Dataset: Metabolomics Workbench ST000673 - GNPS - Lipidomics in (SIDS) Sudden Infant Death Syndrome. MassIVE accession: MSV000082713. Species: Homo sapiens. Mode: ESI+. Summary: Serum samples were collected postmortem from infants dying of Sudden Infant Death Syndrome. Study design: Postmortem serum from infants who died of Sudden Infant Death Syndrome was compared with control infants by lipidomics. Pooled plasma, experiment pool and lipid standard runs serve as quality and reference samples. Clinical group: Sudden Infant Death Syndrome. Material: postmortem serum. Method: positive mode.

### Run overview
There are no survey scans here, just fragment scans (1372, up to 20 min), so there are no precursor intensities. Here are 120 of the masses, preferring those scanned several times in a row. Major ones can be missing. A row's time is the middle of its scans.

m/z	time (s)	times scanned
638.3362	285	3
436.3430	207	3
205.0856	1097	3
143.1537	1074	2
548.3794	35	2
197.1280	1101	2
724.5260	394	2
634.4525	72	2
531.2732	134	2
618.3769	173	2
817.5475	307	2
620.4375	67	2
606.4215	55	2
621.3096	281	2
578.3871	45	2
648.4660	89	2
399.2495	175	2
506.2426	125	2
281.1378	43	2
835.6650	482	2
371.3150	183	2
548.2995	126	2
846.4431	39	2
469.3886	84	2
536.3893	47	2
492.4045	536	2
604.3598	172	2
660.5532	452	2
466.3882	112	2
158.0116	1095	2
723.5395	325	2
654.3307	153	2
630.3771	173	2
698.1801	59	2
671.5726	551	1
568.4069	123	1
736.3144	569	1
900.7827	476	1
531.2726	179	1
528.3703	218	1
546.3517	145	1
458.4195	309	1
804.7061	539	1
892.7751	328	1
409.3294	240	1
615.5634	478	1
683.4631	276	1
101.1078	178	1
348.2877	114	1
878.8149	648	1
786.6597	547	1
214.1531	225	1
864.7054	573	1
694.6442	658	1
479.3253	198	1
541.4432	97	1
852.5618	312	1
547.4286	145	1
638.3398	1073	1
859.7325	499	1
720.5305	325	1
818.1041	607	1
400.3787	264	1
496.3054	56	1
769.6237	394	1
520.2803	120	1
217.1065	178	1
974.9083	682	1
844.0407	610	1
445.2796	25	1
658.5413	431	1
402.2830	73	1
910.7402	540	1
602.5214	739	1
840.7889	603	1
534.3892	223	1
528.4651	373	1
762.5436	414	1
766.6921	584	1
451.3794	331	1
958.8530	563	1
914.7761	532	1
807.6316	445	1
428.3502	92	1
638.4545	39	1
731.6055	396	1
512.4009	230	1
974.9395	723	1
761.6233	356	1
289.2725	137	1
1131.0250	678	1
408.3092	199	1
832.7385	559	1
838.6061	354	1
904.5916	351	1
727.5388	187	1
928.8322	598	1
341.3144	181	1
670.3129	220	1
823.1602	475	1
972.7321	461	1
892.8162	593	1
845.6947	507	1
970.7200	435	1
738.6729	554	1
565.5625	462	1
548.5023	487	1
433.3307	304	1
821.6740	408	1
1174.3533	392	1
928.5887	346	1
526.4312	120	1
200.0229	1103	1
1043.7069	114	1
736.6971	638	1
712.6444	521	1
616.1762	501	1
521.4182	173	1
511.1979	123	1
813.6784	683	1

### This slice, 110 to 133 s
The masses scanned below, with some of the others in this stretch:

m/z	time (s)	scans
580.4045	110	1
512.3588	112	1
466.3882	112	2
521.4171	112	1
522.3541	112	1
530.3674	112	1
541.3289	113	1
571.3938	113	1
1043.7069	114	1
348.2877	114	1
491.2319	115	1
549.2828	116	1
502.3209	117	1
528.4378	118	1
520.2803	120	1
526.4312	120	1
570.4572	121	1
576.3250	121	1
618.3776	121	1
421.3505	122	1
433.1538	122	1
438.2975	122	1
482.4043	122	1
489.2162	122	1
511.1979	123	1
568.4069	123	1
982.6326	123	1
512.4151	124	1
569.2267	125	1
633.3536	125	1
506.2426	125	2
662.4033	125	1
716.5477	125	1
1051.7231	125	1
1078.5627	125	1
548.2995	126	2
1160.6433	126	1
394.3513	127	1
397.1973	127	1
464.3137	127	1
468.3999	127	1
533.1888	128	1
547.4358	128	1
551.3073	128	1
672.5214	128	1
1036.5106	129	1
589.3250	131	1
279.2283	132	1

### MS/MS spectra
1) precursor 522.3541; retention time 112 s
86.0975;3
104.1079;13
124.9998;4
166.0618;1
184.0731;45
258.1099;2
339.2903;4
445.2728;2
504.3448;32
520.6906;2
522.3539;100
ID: Level 3: LPC 18:1 | C26H52NO7P | [M+H]+.
Fragment ions:
m/z 522.3539 C26H53NO7P+ (precursor)
m/z 504.3448 C26H51NO6P+
m/z 445.2728 C23H42O6P+
m/z 339.2903 C21H39O3+
m/z 258.1099 C8H21NO6P+
m/z 184.0731 C5H15NO4P+
m/z 124.9998 C2H6O4P+
m/z 104.1079 C5H14NO+
m/z 86.0975 C5H12N+

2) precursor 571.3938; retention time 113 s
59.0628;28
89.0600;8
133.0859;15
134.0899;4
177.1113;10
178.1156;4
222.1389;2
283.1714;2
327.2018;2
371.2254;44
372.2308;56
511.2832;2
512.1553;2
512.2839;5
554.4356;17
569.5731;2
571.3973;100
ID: Tentative composition C30H55N2O8+. Another ion of the same compound would help confirm this.

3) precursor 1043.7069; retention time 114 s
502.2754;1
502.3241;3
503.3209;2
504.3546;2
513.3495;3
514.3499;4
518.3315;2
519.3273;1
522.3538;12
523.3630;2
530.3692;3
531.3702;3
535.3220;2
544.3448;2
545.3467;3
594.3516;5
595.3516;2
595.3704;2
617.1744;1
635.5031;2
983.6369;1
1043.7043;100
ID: Elutes with scan 1, and the two masses fit one molecule, C26H52NO7P, as [M+H]+ there and [2M+H]+ here. So this ion is probably C52H105N2O14P2+.

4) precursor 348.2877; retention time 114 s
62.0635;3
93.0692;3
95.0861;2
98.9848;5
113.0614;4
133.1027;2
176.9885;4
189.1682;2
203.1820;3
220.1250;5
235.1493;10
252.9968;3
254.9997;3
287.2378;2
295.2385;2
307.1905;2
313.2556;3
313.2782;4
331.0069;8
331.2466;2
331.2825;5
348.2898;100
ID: Tentative composition C22H38NO2+. This scan alone may not settle the call.

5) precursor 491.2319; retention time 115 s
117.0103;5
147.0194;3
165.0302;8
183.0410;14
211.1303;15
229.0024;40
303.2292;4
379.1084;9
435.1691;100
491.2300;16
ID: Tentative composition C23H41O7P2+. Likely class: Benzene and substituted derivatives.
Fragment ions:
m/z 491.2300 C23H41O7P2+ (precursor)
m/z 435.1691 C19H33O7P2+
m/z 379.1084 C15H25O7P2+
m/z 229.0024 C5H11O6P2+
m/z 165.0302 C5H10O4P+

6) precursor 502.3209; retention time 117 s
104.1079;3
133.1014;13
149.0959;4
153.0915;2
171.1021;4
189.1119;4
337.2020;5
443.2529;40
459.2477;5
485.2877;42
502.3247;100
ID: Small ions: 133.1014 C10H13+, 104.1079 C5H14NO+. No confident formula. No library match.

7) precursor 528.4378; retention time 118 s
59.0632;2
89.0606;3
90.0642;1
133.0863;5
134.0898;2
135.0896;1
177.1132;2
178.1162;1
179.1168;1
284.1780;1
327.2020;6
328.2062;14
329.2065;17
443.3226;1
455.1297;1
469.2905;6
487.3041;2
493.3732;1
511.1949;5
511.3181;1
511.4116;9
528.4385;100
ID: Tentative composition C27H60NO8+. What was isolated is the M+2 isotope of that ion.

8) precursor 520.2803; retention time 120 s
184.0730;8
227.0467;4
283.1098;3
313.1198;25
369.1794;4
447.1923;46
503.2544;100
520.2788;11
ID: Precursor loses NH3 to 503.2544. Formula candidates: C30H38N3O5+ 0.63. If C30H38N3O5+: assigned ions: 503.2544 C30H35N2O5+, 447.1923 C26H27N2O5+, 313.1198 C17H17N2O4+. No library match.

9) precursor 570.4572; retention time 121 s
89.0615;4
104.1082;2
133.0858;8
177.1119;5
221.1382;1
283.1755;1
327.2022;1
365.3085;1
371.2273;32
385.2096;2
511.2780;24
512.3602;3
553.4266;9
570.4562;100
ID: Tentative composition C29H64NO9+. The call may need more than this one scan.
Fragment ions:
m/z 570.4562 C29H64NO9+ (precursor)
m/z 371.2273 C16H35O9+
m/z 327.2022 C14H31O8+
m/z 177.1119 C8H17O4+
m/z 133.0858 C6H13O3+

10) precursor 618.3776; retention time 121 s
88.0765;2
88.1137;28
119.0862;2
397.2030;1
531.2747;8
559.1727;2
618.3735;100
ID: Small ions: 119.0862 C9H11+, 88.0765 C4H10NO+. No confident formula. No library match.

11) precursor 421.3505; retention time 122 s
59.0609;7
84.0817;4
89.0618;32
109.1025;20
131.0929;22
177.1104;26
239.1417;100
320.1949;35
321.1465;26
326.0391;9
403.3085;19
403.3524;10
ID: Tentative composition C23H49O6+. This scan alone may not settle the call.

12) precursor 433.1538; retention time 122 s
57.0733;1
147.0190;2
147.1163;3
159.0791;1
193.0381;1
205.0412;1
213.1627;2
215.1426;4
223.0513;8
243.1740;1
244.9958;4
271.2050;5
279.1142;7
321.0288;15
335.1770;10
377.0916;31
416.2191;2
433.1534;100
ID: Precursor loses C4H8 to 377.0916, H3PO4 to 335.1770. Small ions: 147.1163 C11H15+. Formula candidates: C24H27NaO4P+ 0.10. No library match.

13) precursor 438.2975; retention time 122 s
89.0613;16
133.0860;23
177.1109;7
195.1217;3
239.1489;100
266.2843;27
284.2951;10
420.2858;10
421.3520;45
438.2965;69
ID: Tentative composition C21H45NO6P+.

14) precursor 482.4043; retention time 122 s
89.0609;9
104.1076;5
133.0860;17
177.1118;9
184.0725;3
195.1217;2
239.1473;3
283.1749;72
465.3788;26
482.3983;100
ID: Precursor loses NH3 to 465.3788. Small ions: 104.1076 C5H14NO+, 89.0609 C4H9O2+. No confident formula. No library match.

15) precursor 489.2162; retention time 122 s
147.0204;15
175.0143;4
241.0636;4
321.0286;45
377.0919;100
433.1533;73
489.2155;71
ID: Tentative composition C23H39O7P2+. Another ion of the same compound would help confirm this.
Fragment ions:
m/z 489.2155 C23H39O7P2+ (precursor)
m/z 433.1533 C19H31O7P2+
m/z 377.0919 C15H23O7P2+
m/z 321.0286 C11H15O7P2+
m/z 147.0204 C5H8O3P+

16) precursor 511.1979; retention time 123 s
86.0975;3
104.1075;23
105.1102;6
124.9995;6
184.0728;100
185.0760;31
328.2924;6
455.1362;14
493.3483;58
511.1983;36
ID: Precursor loses C4H8 to 455.1362. Small ions: 104.1075 C5H14NO+. Often a marker: 104.1075 (choline); isomers are possible. No confident formula. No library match.

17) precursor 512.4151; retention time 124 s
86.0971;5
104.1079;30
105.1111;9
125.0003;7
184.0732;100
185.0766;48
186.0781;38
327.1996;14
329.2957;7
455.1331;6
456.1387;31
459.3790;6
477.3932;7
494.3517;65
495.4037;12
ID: Small ions: 104.1079 C5H14NO+, 86.0971 C5H12N+. Often a marker: 104.1079 (choline); isomers are possible. No confident formula. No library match.

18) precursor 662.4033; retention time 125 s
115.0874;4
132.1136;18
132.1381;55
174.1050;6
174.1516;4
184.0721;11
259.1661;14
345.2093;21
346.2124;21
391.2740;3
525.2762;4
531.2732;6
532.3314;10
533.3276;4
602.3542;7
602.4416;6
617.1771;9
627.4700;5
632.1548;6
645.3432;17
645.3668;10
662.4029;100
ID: Small ions: 132.1381 C7H18NO+, 132.1136 C5H14N3O+, 115.0874 C5H11N2O+. No confident formula. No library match.

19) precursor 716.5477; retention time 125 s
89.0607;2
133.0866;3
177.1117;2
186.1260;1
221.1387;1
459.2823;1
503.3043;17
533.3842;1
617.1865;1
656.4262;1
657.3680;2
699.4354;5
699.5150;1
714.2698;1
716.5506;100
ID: [M+NH4]+ of C36H74O12; a weak lead is CCCCCCCCCCCCCCOCCOCCOCCOCCOCCOCCOCCOCCOCCOCCOCCO or something close to it.
Fragment ions:
m/z 716.5506 C36H78NO12+ (precursor)
m/z 503.3043 C22H47O12+
m/z 459.2823 C20H43O11+
m/z 221.1387 C10H21O5+
m/z 177.1117 C8H17O4+
m/z 133.0866 C6H13O3+
m/z 89.0607 C4H9O2+

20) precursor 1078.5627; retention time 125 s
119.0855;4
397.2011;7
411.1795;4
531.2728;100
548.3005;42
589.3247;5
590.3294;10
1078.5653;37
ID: Tentative composition C66H80NO12+. Another ion of the same compound would help confirm this. Much of the strong signal is not assigned to this ion.

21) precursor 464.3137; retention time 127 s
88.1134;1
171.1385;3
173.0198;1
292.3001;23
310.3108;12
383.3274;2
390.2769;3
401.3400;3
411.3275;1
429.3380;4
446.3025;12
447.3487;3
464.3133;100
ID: Probably LPE O-18:2, C23H46NO6P, as [M+H]+.
Fragment ions:
m/z 464.3133 C23H47NO6P+ (precursor)
m/z 446.3025 C23H45NO5P+
m/z 390.2769 C20H41NO4P+
m/z 310.3108 C20H40NO+
m/z 292.3001 C20H38N+
m/z 171.1385 C10H19O2+

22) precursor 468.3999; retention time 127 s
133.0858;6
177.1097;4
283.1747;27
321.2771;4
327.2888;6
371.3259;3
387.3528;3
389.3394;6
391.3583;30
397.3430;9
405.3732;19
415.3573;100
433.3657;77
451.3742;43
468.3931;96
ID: Precursor loses NH3 to 451.3742, H2O + NH3 to 433.3657. No confident formula. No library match.

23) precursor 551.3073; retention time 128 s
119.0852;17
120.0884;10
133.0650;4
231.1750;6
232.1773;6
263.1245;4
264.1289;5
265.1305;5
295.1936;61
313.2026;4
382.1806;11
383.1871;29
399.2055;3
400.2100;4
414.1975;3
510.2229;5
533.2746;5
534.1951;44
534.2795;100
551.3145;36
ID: Precursor loses NH3 to 534.2795. Small ions: 119.0852 C9H11+. No confident formula. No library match.

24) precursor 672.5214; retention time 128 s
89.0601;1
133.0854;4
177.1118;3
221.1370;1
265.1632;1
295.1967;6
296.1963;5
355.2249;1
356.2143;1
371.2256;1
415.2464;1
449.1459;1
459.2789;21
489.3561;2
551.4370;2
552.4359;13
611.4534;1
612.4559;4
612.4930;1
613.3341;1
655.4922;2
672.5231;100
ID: Likely formula C34H70O11 ([M+NH4]+, ion C34H74NO11+).
Structure candidates for C34H70O11 [M+NH4]+, most likely first:
CCCCCCCCCCCCCCOCCOCCOCCOCCOCCOCCOCCOCCOCCOCCO 35%
CCCCCCCCCCCCC(C)OCCOCCOCCOCCOCCOCCOCCOCCOCCOCCO (in silico) 5%
other 60%
Fragment ions:
m/z 672.5231 C34H74NO11+ (precursor)
m/z 552.4359 C33H60O6+•
m/z 459.2789 C20H43O11+
m/z 371.2256 C16H35O9+
m/z 177.1118 C8H17O4+
m/z 133.0854 C6H13O3+
m/z 89.0601 C4H9O2+

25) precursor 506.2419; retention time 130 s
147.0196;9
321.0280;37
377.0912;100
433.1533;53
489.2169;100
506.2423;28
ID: Likely formula C23H38O7P2 ([M+NH4]+, ion C23H42NO7P2+).
Structure candidates for C23H38O7P2 [M+NH4]+, most likely first:
CC(C)(C)c1cc(C(C)(C)C)c(OP2OCC3(CO2)COP(=O)(O)OC3)c(C(C)(C)C)c1 (in silico) 18%
other 82%
Fragment ions:
m/z 506.2423 C23H42NO7P2+ (precursor)
m/z 489.2169 C23H39O7P2+
m/z 433.1533 C19H31O7P2+
m/z 377.0912 C15H23O7P2+
m/z 321.0280 C11H15O7P2+

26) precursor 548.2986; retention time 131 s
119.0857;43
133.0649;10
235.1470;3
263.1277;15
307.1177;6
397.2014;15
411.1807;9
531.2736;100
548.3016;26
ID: Likely formula C33H38O6 ([M+NH4]+, ion C33H42NO6+).
Fragment ions:
m/z 548.3016 C33H42NO6+ (precursor)
m/z 531.2736 C33H39O6+
m/z 411.1807 C24H27O6+
m/z 397.2014 C24H29O5+
m/z 307.1177 C16H19O6+
m/z 263.1277 C15H19O4+
m/z 133.0649 C9H9O+
m/z 119.0857 C9H11+

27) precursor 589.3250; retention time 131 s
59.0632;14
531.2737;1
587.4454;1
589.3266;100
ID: Tentative composition C35H45N2O6+. Another ion of the same compound would help confirm this.

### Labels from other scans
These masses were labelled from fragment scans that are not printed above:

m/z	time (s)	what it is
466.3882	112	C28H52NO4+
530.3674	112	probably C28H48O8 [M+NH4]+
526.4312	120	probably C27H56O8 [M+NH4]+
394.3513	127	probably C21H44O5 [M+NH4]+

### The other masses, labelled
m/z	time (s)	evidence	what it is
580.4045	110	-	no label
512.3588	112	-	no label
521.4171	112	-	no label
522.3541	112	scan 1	LPC 18:1, C26H52NO7P [M+H]+
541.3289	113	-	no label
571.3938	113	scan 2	tentatively C30H55N2O8+
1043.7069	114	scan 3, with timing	probably [2M+H]+ of the molecule that gives 522.3541 (LPC 18:1)
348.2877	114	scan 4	tentatively C22H38NO2+
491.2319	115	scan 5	tentatively C23H41O7P2+
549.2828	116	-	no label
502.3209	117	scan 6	no label
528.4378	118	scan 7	perhaps an isotope peak of C27H60NO8+
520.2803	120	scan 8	no label
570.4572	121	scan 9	tentatively C29H64NO9+
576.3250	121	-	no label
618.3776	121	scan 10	no label
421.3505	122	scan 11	tentatively C23H49O6+
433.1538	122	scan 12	no label
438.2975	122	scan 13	tentatively C21H45NO6P+
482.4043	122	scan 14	no label
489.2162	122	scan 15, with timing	probably [M+H]+ of the molecule that gives 506.2426 (C23H38O7P2)
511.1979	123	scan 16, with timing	probably [M+Na]+ of the molecule that gives 506.2426 (C23H38O7P2)
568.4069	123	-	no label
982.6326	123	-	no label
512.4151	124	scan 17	no label
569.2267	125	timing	probably [M+K]+ of the molecule that gives 548.2995 (C33H38O6)
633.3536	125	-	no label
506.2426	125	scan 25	probably C23H38O7P2 [M+NH4]+
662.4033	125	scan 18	no label
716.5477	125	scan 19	tentatively CCCCCCCCCCCCCCOCCOCCOCCOCCOCCOCCOCCOCCOCCOCCOCCO or an isomer, C36H74O12 [M+NH4]+, usually a lab contaminant
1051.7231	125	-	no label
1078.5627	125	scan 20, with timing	probably [2M+NH4]+ of the molecule that gives 548.2995 (C33H38O6)
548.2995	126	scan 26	probably C33H38O6 [M+NH4]+
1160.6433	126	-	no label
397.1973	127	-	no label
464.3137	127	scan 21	likely LPE O-18:2, C23H46NO6P [M+H]+
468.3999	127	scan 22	no label
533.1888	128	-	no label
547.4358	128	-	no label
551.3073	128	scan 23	no label
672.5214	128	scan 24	probably C34H70O11 [M+NH4]+
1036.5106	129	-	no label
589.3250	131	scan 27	tentatively C35H45N2O6+
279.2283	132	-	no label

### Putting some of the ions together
- At 112 s, 2 masses probably come from one molecule, LPC 18:1 (C26H52NO7P): 522.3541 [M+H]+ and 1043.7069 [2M+H]+.
- At 125 s, 3 masses probably come from one molecule, C23H38O7P2: 506.2426 [M+NH4]+, 489.2162 [M+H]+ and 511.1979 [M+Na]+.
- At 126 s, 3 masses probably come from one molecule, C33H38O6: 548.2995 [M+NH4]+, 569.2267 [M+K]+ and 1078.5627 [2M+NH4]+.